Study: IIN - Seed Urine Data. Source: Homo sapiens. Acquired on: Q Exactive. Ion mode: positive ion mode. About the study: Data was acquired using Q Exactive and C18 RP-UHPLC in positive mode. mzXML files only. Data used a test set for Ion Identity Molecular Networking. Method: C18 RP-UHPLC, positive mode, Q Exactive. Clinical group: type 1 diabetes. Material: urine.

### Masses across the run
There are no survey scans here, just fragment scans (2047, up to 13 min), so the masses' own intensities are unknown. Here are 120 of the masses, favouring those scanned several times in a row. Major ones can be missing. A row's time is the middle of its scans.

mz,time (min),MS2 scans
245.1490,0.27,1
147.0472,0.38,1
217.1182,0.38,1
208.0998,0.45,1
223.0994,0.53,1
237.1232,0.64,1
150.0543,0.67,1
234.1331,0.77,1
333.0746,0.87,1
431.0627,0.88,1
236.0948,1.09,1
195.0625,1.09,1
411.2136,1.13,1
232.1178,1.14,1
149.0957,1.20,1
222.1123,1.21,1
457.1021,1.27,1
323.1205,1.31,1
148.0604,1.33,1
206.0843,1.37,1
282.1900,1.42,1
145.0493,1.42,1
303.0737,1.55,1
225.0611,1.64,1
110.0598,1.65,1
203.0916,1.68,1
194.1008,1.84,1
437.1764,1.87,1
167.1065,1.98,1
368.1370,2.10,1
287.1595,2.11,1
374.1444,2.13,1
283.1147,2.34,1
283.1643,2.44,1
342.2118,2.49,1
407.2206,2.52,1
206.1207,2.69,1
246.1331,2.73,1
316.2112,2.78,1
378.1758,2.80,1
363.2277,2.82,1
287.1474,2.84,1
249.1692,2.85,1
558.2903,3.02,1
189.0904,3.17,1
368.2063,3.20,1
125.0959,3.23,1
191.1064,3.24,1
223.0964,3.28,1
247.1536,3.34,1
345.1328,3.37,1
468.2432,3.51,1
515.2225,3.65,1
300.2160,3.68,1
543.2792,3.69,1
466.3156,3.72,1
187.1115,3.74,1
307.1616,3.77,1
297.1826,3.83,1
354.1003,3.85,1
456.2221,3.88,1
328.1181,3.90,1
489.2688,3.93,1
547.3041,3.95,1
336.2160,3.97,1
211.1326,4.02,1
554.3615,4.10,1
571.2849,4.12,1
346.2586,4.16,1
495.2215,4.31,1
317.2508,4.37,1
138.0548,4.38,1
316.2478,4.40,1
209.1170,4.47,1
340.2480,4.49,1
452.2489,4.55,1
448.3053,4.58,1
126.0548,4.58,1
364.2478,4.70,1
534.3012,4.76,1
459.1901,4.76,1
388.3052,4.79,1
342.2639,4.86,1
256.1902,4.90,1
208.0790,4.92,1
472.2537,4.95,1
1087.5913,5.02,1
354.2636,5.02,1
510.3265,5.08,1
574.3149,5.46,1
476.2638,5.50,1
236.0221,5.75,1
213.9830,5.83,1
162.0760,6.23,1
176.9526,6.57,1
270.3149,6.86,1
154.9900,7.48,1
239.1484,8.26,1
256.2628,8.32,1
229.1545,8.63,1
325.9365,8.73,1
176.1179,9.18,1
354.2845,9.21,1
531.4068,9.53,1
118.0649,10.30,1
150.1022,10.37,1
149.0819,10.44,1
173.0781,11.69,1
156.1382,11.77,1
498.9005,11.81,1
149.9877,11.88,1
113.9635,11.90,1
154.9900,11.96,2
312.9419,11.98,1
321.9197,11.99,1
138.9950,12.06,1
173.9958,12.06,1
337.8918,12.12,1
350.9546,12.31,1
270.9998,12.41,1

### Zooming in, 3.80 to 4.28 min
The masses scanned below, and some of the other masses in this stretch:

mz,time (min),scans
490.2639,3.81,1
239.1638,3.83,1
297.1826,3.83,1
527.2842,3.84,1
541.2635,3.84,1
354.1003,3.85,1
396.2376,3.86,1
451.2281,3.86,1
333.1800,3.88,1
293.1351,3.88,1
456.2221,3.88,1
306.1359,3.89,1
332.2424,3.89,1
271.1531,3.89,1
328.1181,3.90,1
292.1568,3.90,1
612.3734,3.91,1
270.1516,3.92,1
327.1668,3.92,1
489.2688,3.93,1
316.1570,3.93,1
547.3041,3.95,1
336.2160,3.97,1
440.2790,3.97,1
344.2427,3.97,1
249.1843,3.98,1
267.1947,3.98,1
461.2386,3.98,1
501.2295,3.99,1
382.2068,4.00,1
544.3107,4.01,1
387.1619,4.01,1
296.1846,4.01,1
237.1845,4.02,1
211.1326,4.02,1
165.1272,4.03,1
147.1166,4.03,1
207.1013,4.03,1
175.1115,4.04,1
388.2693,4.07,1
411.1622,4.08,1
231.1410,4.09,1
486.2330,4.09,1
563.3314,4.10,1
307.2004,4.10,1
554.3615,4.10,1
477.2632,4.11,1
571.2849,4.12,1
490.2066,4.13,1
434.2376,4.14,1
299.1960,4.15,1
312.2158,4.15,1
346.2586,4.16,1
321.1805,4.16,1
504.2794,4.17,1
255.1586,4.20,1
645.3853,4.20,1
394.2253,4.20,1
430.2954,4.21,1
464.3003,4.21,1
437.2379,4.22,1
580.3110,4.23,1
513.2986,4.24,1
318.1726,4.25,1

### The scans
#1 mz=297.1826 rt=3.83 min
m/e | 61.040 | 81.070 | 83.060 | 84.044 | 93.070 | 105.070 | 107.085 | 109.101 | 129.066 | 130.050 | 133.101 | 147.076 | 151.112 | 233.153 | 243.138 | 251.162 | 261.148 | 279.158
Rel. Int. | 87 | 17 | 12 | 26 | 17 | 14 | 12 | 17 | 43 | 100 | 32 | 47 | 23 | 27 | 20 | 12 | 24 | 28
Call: Ion formula probably C15H25N2O4+.
Assigned peaks: 81.070 C6H9+ | 83.060 C4H7N2+ | 84.044 C4H6NO+ | 93.070 C7H9+ | 105.070 C8H9+ | 107.085 C8H11+ | 109.101 C8H13+ | 129.066 C5H9N2O2+ | 130.050 C5H8NO3+ | 133.101 C10H13+ | 147.076 C5H11N2O3+ | 151.112 C10H15O+

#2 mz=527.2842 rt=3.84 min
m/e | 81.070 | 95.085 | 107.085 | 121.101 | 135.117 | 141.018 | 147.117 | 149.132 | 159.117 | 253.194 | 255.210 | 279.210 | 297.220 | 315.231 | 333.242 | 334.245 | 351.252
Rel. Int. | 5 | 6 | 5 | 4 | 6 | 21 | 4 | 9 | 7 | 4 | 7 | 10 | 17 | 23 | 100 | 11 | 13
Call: Ion C27H43O10+, likely [M+H]+ of C27H42O10; structure open. Likely class: Steroids and steroid derivatives.
Assigned peaks: 81.070 C6H9+ | 95.085 C7H11+ | 107.085 C8H11+ | 121.101 C9H13+ | 135.117 C10H15+ | 141.018 C6H5O4+ | 147.117 C11H15+ | 149.132 C11H17+ | 159.117 C12H15+ | 253.194 C19H25+ | 255.210 C19H27+ | 279.210 C21H27+ | 297.220 C21H29O+ | 315.231 C21H31O2+ | 333.242 C21H33O3+ | 351.252 C21H35O4+
Candidates for C27H42O10 [M+H]+, with the chance of each: CC12CC(=O)C3C(CCC4CC(OC5OC(C(=O)O)C(O)C(O)C5O)CCC43C)C1CCC2C(O)CO 0.08 | CC12CCC(O)CC1CCC1C2CCC2(C)C1CCC2(O)C(=O)COC1OC(C(=O)O)C(O)C(O)C1O 0.04 | none of these 0.88

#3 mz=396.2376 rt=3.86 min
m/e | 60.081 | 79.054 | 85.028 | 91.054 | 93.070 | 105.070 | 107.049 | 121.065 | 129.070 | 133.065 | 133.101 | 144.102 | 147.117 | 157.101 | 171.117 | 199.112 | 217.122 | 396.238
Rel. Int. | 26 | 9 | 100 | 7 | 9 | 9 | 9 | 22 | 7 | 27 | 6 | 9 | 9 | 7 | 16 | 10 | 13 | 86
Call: Level 3: CAR 14:4;O2 | C21H33NO6 | [M+H]+. Only the carbons, unsaturation and extra oxygens of the chain are known.
Assigned peaks: 60.081 C3H10N+ | 79.054 C6H7+ | 85.028 C4H5O2+ | 91.054 C7H7+ | 93.070 C7H9+ | 105.070 C8H9+ | 107.049 C7H7O+ | 121.065 C8H9O+ | 129.070 C10H9+ | 133.065 C9H9O+ | 133.101 C10H13+ | 144.102 C7H14NO2+ | 147.117 C11H15+ | 157.101 C12H13+ | 171.117 C13H15+ | 199.112 C14H15O+ | 217.122 C14H17O2+ | 396.238 C21H34NO6+ (precursor)

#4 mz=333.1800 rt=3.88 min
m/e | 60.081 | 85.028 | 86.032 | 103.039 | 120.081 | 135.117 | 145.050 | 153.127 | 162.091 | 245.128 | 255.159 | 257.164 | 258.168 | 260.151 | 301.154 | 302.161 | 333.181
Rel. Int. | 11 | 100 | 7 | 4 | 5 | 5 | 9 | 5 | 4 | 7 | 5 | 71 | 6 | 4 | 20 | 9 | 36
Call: Mass differences fit CH4O to 301.154. By mass alone: 153.127 C10H17O+, 145.050 C6H9O4+, 85.028 C4H5O2+, 60.081 C3H10N+. Commonly read as 85.028 (the acylcarnitine marker), though other structures fit. Candidate ion formulas, none certain: C18H25N2O4+, score 0.49. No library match.

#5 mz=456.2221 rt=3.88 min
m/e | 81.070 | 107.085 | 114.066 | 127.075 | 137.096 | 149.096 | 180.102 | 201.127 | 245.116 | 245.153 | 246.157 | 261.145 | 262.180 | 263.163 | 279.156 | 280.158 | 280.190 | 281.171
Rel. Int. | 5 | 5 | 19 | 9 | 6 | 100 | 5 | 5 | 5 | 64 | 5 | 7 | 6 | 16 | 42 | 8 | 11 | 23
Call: Ion C22H34NO9+, likely [M+NH4]+ of C22H30O9; structure open.
Assigned peaks: 81.070 C6H9+ | 107.085 C8H11+ | 127.075 C7H11O2+ | 137.096 C9H13O+ | 149.096 C10H13O+ | 180.102 C10H14NO2+ | 201.127 C14H17O+ | 245.153 C16H21O2+ | 262.180 C16H24NO2+ | 263.163 C16H23O3+ | 280.190 C16H26NO3+

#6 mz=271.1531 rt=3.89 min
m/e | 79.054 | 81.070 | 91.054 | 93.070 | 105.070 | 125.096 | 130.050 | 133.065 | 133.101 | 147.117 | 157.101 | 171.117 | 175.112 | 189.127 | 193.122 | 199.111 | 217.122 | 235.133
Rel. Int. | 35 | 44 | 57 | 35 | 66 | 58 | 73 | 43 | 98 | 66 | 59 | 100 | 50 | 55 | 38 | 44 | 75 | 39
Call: Ion C14H23O5+, likely [M+H]+ of C14H22O5; structure open.
Assigned peaks: 79.054 C6H7+ | 81.070 C6H9+ | 91.054 C7H7+ | 93.070 C7H9+ | 105.070 C8H9+ | 125.096 C8H13O+ | 133.065 C9H9O+ | 133.101 C10H13+ | 147.117 C11H15+ | 157.101 C12H13+ | 171.117 C13H15+ | 175.112 C12H15O+ | 189.127 C13H17O+ | 193.122 C12H17O2+ (C2H6O3 lost) | 199.111 C14H15O+ | 217.122 C14H17O2+ (3 H2O lost) | 235.133 C14H19O3+ (2 H2O lost)

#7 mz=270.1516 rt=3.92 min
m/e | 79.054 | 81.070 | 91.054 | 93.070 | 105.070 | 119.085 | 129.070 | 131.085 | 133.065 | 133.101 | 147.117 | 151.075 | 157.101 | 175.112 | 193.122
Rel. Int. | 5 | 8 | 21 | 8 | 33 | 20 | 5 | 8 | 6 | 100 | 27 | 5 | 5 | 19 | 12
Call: Formula C14H23NO2S ([M+H]+), rings plus double bonds: 4. No structure assigned.
Assigned peaks: 79.054 C6H7+ | 81.070 C6H9+ | 91.054 C7H7+ | 93.070 C7H9+ | 105.070 C8H9+ | 119.085 C9H11+ | 129.070 C10H9+ | 131.085 C10H11+ | 133.065 C9H9O+ | 133.101 C10H13+ | 147.117 C11H15+ | 151.075 C9H11O2+ | 157.101 C12H13+ | 175.112 C12H15O+ | 193.122 C12H17O2+ (C2H7NS lost)

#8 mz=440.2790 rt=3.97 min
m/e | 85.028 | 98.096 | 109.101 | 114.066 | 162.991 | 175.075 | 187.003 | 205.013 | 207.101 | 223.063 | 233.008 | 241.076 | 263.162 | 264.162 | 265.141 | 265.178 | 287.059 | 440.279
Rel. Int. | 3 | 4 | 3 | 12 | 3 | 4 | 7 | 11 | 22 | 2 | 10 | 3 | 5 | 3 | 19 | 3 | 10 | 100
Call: By mass alone: 114.066 C4H8N3O+, 109.101 C8H13+, 98.096 C6H12N+, 85.028 C4H5O2+. Formula: undetermined. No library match.

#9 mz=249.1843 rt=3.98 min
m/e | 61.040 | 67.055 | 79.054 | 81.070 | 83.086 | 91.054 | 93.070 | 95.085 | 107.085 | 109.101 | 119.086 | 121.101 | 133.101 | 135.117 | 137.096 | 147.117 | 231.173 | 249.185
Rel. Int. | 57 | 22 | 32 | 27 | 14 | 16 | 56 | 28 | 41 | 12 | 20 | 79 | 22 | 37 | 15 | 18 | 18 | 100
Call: Composition C16H25O2+; not identified further.
Assigned peaks: 67.055 C5H7+ | 79.054 C6H7+ | 81.070 C6H9+ | 83.086 C6H11+ | 91.054 C7H7+ | 93.070 C7H9+ | 95.085 C7H11+ | 107.085 C8H11+ | 109.101 C8H13+ | 119.086 C9H11+ | 121.101 C9H13+ | 133.101 C10H13+ | 135.117 C10H15+ | 137.096 C9H13O+ | 147.117 C11H15+ | 231.173 C16H23O+ (H2O lost) | 249.185 C16H25O2+ (precursor)

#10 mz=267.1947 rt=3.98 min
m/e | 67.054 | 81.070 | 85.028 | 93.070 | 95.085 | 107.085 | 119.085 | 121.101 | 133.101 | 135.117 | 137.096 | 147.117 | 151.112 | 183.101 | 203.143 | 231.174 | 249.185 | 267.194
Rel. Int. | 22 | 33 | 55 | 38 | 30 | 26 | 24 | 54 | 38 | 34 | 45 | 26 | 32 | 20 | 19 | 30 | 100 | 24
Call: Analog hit: FA 18:2;O3 | [M+H-2H2O]+ | delta -26.0157 | -C2H2. 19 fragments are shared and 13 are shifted. Ion formula C16H27O3+. The scaffold is a hypothesis.
Assigned peaks: 67.054 C5H7+ | 81.070 C6H9+ | 93.070 C7H9+ | 95.085 C7H11+ | 107.085 C8H11+ | 119.085 C9H11+ | 121.101 C9H13+ | 133.101 C10H13+ | 135.117 C10H15+ | 137.096 C9H13O+ | 147.117 C11H15+ | 151.112 C10H15O+ | 231.174 C16H23O+ (2 H2O lost) | 249.185 C16H25O2+ (H2O lost) | 267.194 C16H27O3+ (precursor)

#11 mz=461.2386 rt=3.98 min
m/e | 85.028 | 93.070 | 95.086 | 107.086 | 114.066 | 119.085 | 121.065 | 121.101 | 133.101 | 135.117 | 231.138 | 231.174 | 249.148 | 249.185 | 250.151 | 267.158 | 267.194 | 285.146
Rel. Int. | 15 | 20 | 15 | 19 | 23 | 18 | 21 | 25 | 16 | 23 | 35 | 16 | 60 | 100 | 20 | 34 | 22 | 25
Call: By mass alone: 135.117 C10H15+, 133.101 C10H13+, 121.101 C9H13+, 121.065 C8H9O+, 119.085 C9H11+, 107.086 C8H11+, 95.086 C7H11+, 93.070 C7H9+, 85.028 C4H5O2+. Candidate ion formulas, none certain: C23H33N4O6+, score 0.34. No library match.

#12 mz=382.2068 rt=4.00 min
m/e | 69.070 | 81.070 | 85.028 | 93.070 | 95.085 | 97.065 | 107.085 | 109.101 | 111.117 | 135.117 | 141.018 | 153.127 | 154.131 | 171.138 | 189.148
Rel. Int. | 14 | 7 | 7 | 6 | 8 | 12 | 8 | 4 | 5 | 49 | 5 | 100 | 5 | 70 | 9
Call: Ion C16H32NO9+, likely [M+NH4]+ of C16H28O9; structure open.
Assigned peaks: 69.070 C5H9+ | 81.070 C6H9+ | 85.028 C4H5O2+ | 93.070 C7H9+ | 95.085 C7H11+ | 97.065 C6H9O+ | 107.085 C8H11+ | 109.101 C8H13+ | 111.117 C8H15+ | 135.117 C10H15+ | 141.018 C6H5O4+ | 153.127 C10H17O+ | 171.138 C10H19O2+ | 189.148 C10H21O3+

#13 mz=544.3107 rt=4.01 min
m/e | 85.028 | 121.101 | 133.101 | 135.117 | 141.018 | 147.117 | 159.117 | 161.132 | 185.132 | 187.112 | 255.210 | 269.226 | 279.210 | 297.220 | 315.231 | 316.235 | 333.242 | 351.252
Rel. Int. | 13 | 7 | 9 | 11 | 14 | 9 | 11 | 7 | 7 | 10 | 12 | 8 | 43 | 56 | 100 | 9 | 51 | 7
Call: Ion C27H46NO10+, likely [M+NH4]+ of C27H42O10; structure open. Likely class: Steroids and steroid derivatives.
Assigned peaks: 85.028 C4H5O2+ | 121.101 C9H13+ | 133.101 C10H13+ | 135.117 C10H15+ | 141.018 C6H5O4+ | 147.117 C11H15+ | 159.117 C12H15+ | 161.132 C12H17+ | 185.132 C14H17+ | 187.112 C13H15O+ | 255.210 C19H27+ | 269.226 C20H29+ | 279.210 C21H27+ | 297.220 C21H29O+ | 315.231 C21H31O2+ | 333.242 C21H33O3+ | 351.252 C21H35O4+

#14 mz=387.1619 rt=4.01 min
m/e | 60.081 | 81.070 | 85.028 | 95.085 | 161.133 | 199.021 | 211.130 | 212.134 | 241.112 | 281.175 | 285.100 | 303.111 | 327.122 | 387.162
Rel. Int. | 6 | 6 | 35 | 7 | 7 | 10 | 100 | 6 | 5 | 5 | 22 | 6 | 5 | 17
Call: Elutes with scan 12, and together they fit one molecule, C16H28O9, as [M+NH4]+ there and [M+Na]+ here. So this ion is probably C16H28NaO9+.
Assigned peaks: 81.070 C6H9+ | 85.028 C4H5O2+ | 95.085 C7H11+ | 161.133 C12H17+ | 199.021 C6H8NaO6+ | 211.130 C10H20NaO3+ | 387.162 C16H28NaO9+ (precursor)

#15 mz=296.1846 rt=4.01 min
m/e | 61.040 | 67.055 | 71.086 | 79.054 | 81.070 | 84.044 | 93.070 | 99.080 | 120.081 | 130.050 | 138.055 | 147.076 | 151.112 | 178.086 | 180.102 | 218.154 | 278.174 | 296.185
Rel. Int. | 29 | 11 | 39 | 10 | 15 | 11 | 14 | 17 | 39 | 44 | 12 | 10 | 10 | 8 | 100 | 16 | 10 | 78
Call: Level 4: C16H26NO4+.
Assigned peaks: 67.055 C5H7+ | 71.086 C5H11+ | 79.054 C6H7+ | 81.070 C6H9+ | 84.044 C4H6NO+ | 93.070 C7H9+ | 99.080 C6H11O+ | 120.081 C8H10N+ | 130.050 C5H8NO3+ | 138.055 C7H8NO2+ | 151.112 C10H15O+ | 178.086 C10H12NO2+ | 180.102 C10H14NO2+ | 218.154 C14H20NO+ (C2H6O3 lost) | 296.185 C16H26NO4+ (precursor)

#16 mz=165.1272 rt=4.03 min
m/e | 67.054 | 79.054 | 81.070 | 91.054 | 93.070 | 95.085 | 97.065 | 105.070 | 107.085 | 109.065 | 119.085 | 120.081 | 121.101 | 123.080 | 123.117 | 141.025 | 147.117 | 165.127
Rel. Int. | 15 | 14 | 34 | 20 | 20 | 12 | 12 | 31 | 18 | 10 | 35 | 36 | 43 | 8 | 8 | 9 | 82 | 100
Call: Mass differences fit H2O to 147.117, C2H6O to 119.085, C4H8 to 109.065, C5H8 to 97.065. By mass alone: 147.117 C11H15+, 123.117 C9H15+, 123.080 C8H11O+, 121.101 C9H13+, 120.081 C8H10N+, 119.085 C9H11+, 109.065 C7H9O+, 107.085 C8H11+, 105.070 C8H9+, 97.065 C6H9O+, 95.085 C7H11+, 93.070 C7H9+, 91.054 C7H7+, 81.070 C6H9+, 79.054 C6H7+, 67.054 C5H7+. Commonly read as 120.081 (phenylalanine immonium), 91.054 (benzyl or tropylium), though other structures fit. Formula: undetermined. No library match.

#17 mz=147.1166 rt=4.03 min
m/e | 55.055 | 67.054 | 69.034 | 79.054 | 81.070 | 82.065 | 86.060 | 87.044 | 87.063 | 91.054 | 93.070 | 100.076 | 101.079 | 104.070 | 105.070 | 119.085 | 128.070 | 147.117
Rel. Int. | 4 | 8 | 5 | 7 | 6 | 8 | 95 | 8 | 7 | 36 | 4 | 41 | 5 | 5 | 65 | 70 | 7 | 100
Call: Ion formula probably C11H15+. This spectrum alone may not be enough to confirm it.
Assigned peaks: 55.055 C4H7+ (C7H8 lost) | 67.054 C5H7+ (C6H8 lost) | 79.054 C6H7+ (C5H8 lost) | 81.070 C6H9+ (C5H6 lost) | 91.054 C7H7+ (C4H8 lost) | 93.070 C7H9+ (C4H6 lost) | 105.070 C8H9+ (C3H6 lost) | 119.085 C9H11+ (C2H4 lost) | 147.117 C11H15+ (precursor)

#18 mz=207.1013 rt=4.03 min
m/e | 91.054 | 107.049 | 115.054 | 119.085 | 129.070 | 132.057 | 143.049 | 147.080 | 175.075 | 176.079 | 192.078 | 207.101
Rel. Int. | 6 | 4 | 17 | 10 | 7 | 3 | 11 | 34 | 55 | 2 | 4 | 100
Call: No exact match. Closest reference: Sinapyl alcohol, COc1cc(C=CCO)cc(OC)c1O ([M+H-H2O]+ 193.0859), shifted by +14.0157 (+CH2). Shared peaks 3, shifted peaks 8. That gives C12H15O3+. Suggests one more CH2 (methylated form or homolog). Treat the relationship as a lead only.
Assigned peaks: 91.054 C7H7+ | 115.054 C9H7+ (C3H8O3 lost) | 119.085 C9H11+ (C3H4O3 lost) | 129.070 C10H9+ (C2H6O3 lost) | 143.049 C10H7O+ | 147.080 C10H11O+ (C2H4O2 lost) | 175.075 C11H11O2+ (CH4O lost) | 207.101 C12H15O3+ (precursor)

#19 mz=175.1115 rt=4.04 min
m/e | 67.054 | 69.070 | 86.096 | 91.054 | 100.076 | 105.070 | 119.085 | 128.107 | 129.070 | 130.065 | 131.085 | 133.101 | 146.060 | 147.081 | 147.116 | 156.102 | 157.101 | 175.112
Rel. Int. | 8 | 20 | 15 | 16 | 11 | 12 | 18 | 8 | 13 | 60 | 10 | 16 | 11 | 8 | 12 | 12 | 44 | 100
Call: Mass differences fit H2O to 157.101, CO to 147.116, C2H2O to 133.101, C2H6O to 129.070. By mass alone: 157.101 C12H13+, 147.116 C11H15+, 133.101 C10H13+, 131.085 C10H11+, 130.065 C9H8N+, 129.070 C10H9+, 119.085 C9H11+, 105.070 C8H9+, 91.054 C7H7+, 69.070 C5H9+, 67.054 C5H7+. Commonly read as 130.065 (indole methylene), 91.054 (benzyl or tropylium), though other structures fit. Formula: undetermined. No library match.

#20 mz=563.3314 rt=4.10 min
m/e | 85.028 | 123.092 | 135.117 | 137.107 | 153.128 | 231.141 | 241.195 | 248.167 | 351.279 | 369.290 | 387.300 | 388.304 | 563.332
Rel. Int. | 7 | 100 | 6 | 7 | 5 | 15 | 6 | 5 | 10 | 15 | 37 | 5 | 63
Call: Ion C30H47N2O8+, likely [M+H]+ of C30H46N2O8; structure open.
Assigned peaks: 85.028 C4H5O2+ | 123.092 C7H11N2+ | 135.117 C10H15+ | 137.107 C8H13N2+ | 153.128 C10H17O+ | 241.195 C18H25+ | 351.279 C24H35N2+ | 369.290 C24H37N2O+ | 387.300 C24H39N2O2+ | 563.332 C30H47N2O8+ (precursor)

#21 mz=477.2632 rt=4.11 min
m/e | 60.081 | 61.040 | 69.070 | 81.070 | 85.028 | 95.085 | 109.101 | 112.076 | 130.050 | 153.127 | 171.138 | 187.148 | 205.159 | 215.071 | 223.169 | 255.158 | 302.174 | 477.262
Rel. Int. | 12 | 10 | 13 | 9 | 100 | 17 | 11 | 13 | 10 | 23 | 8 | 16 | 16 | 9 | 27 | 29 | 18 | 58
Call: Ion C22H41N2O7S+, likely [M+H]+ of C22H40N2O7S; structure open.
Assigned peaks: 60.081 C3H10N+ | 69.070 C5H9+ | 81.070 C6H9+ | 85.028 C4H5O2+ | 95.085 C7H11+ | 109.101 C8H13+ | 112.076 C6H10NO+ | 130.050 C5H8NO3+ | 153.127 C10H17O+ | 171.138 C10H19O2+ | 187.148 C14H19+ | 205.159 C14H21O+ | 215.071 C13H11O3+ | 223.169 C14H23O2+ | 255.158 C14H23O4+ | 477.262 C22H41N2O7S+ (precursor)
Candidates for C22H40N2O7S [M+H]+, with the chance of each: CCCCCCCC(CC(=O)OC(CC(=O)[O-])C[N+](C)(C)C)SCC(NC(C)=O)C(=O)O (in silico) 0.13 | none of these 0.87

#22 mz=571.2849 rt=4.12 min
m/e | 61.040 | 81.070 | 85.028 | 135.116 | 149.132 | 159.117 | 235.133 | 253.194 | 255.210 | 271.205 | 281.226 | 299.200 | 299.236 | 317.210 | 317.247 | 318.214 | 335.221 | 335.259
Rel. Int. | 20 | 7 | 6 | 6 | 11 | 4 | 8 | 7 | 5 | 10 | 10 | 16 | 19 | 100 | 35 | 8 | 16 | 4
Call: Candidate ion formulas, none certain: C27H43N2O11+, score 0.54. The first would be C27H39NO11 as [M+NH4]+. Under C27H43N2O11+: peaks explained: 335.259 C21H35O3+, 335.221 C20H31O4+, 317.247 C21H33O2+, 317.210 C20H29O3+, 299.236 C21H31O+, 299.200 C20H27O2+, 281.226 C21H29+, 271.205 C19H27O+, 255.210 C19H27+, 253.194 C19H25+, 235.133 C14H19O3+, 159.117 C12H15+, 149.132 C11H17+, 135.116 C10H15+, 85.028 C4H5O2+, 81.070 C6H9+. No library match.

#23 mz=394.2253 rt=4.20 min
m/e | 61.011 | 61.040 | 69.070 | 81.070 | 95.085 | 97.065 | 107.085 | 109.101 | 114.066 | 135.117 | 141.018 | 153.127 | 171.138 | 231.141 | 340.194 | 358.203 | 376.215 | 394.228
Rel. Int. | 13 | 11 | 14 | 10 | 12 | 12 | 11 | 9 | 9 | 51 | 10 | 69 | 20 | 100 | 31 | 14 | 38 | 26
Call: Ion formula probably C18H36NO6S+.
Assigned peaks: 61.011 C2H5S+ | 69.070 C5H9+ | 81.070 C6H9+ | 95.085 C7H11+ | 97.065 C6H9O+ | 107.085 C8H11+ | 109.101 C8H13+ | 135.117 C10H15+ | 141.018 C6H5O4+ | 153.127 C10H17O+ | 171.138 C10H19O2+ | 231.141 C12H23O2S+ | 340.194 C18H30NO3S+ (3 H2O lost) | 358.203 C18H32NO4S+ (2 H2O lost) | 376.215 C18H34NO5S+ (H2O lost) | 394.228 C18H36NO6S+ (precursor)

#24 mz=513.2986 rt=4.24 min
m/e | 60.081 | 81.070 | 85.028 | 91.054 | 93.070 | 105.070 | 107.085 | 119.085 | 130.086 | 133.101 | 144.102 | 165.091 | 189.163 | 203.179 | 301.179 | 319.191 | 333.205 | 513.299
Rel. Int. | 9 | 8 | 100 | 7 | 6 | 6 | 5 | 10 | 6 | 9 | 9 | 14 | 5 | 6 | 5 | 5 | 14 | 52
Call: Candidate ion formulas, none certain: C26H45N2O6S+, score 0.61. Under C26H45N2O6S+: fragment formulas: 333.205 C20H29O4+, 319.191 C19H27O4+, 301.179 C19H25O3+, 203.179 C15H23+, 189.163 C14H21+, 165.091 C10H13O2+, 144.102 C7H14NO2+, 133.101 C10H13+, 130.086 C6H12NO2+, 119.085 C9H11+, 107.085 C8H11+, 105.070 C8H9+, 93.070 C7H9+, 91.054 C7H7+, 85.028 C4H5O2+, 81.070 C6H9+, 60.081 C3H10N+. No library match.

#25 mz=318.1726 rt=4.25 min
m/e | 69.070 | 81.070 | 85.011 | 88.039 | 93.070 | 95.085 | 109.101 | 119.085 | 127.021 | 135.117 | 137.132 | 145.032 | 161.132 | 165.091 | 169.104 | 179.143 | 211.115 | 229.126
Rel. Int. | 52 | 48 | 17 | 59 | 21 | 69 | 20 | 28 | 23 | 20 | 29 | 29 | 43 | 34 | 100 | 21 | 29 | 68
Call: Composition C15H28NO4S+; not identified further.
Assigned peaks: 69.070 C5H9+ | 81.070 C6H9+ | 85.011 C4H5S+ | 88.039 C3H6NO2+ | 93.070 C7H9+ | 95.085 C7H11+ | 109.101 C8H13+ | 119.085 C9H11+ | 127.021 C6H7OS+ | 135.117 C10H15+ | 137.132 C10H17+ | 145.032 C6H9O2S+ | 161.132 C12H17+ | 165.091 C10H13O2+ | 169.104 C10H17S+ | 179.143 C12H19O+ | 211.115 C12H19OS+ | 229.126 C12H21O2S+ (C3H7NO2 lost)

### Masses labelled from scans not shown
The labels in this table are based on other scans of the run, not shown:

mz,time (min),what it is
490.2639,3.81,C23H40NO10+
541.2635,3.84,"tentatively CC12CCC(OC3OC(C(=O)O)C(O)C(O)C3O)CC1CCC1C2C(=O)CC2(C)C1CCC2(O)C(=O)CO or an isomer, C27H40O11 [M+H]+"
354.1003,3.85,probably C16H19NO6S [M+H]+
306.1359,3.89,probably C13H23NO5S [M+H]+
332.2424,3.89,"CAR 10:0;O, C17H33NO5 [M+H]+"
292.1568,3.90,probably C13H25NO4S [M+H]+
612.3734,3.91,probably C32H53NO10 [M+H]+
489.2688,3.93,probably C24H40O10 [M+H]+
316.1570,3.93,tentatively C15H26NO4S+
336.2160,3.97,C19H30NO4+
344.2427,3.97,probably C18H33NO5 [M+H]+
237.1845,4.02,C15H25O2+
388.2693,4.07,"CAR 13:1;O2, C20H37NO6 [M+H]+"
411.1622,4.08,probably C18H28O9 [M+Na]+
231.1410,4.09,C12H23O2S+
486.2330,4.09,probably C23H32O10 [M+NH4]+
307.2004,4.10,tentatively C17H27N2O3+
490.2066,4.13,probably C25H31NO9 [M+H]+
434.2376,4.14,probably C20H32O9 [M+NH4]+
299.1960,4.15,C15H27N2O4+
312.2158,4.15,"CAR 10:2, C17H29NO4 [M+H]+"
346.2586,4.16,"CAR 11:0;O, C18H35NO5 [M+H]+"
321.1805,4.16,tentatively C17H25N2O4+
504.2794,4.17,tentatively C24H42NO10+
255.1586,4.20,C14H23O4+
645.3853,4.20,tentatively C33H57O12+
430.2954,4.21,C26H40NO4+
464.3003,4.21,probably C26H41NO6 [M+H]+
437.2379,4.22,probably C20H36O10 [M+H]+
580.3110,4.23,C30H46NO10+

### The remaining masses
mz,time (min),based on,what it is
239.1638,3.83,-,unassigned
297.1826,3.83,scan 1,tentatively C15H25N2O4+
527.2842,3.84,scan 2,probably C27H42O10 [M+H]+
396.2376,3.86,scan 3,"CAR 14:4;O2, C21H33NO6 [M+H]+"
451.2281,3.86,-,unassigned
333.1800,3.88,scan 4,unassigned
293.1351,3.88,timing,probably [M+Na]+ of the molecule that gives 271.1531 (C14H22O5)
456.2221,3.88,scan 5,probably C22H30O9 [M+NH4]+
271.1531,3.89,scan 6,probably C14H22O5 [M+H]+
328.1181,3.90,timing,probably [M+Na]+ of the molecule that gives 306.1359 (C13H23NO5S)
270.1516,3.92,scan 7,probably C14H23NO2S [M+H]+
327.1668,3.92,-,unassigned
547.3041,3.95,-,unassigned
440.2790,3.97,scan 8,unassigned
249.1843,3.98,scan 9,C16H25O2+
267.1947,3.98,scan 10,C16H27O3+
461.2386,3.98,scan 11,unassigned
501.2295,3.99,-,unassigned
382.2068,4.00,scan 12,probably C16H28O9 [M+NH4]+
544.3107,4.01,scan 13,probably C27H42O10 [M+NH4]+
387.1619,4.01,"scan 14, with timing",probably [M+Na]+ of the molecule that gives 382.2068 (C16H28O9)
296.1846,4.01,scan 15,C16H26NO4+
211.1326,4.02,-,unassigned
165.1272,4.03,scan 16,unassigned
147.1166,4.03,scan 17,tentatively C11H15+
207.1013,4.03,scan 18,C12H15O3+
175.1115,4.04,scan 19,unassigned
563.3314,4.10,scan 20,probably C30H46N2O8 [M+H]+
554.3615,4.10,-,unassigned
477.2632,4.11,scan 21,probably C22H40N2O7S [M+H]+
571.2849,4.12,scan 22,unassigned
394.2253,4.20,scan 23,tentatively C18H36NO6S+
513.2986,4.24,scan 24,unassigned
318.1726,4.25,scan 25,C15H28NO4S+

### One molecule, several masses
- At 3.89 min, 2 masses probably come from one molecule, C13H23NO5S: 306.1359 [M+H]+ and 328.1181 [M+Na]+.
- At 3.89 min, 2 masses probably come from one molecule, C14H22O5: 271.1531 [M+H]+ and 293.1351 [M+Na]+.
- At 4.00 min, 2 masses probably come from one molecule, C16H28O9: 382.2068 [M+NH4]+ and 387.1619 [M+Na]+.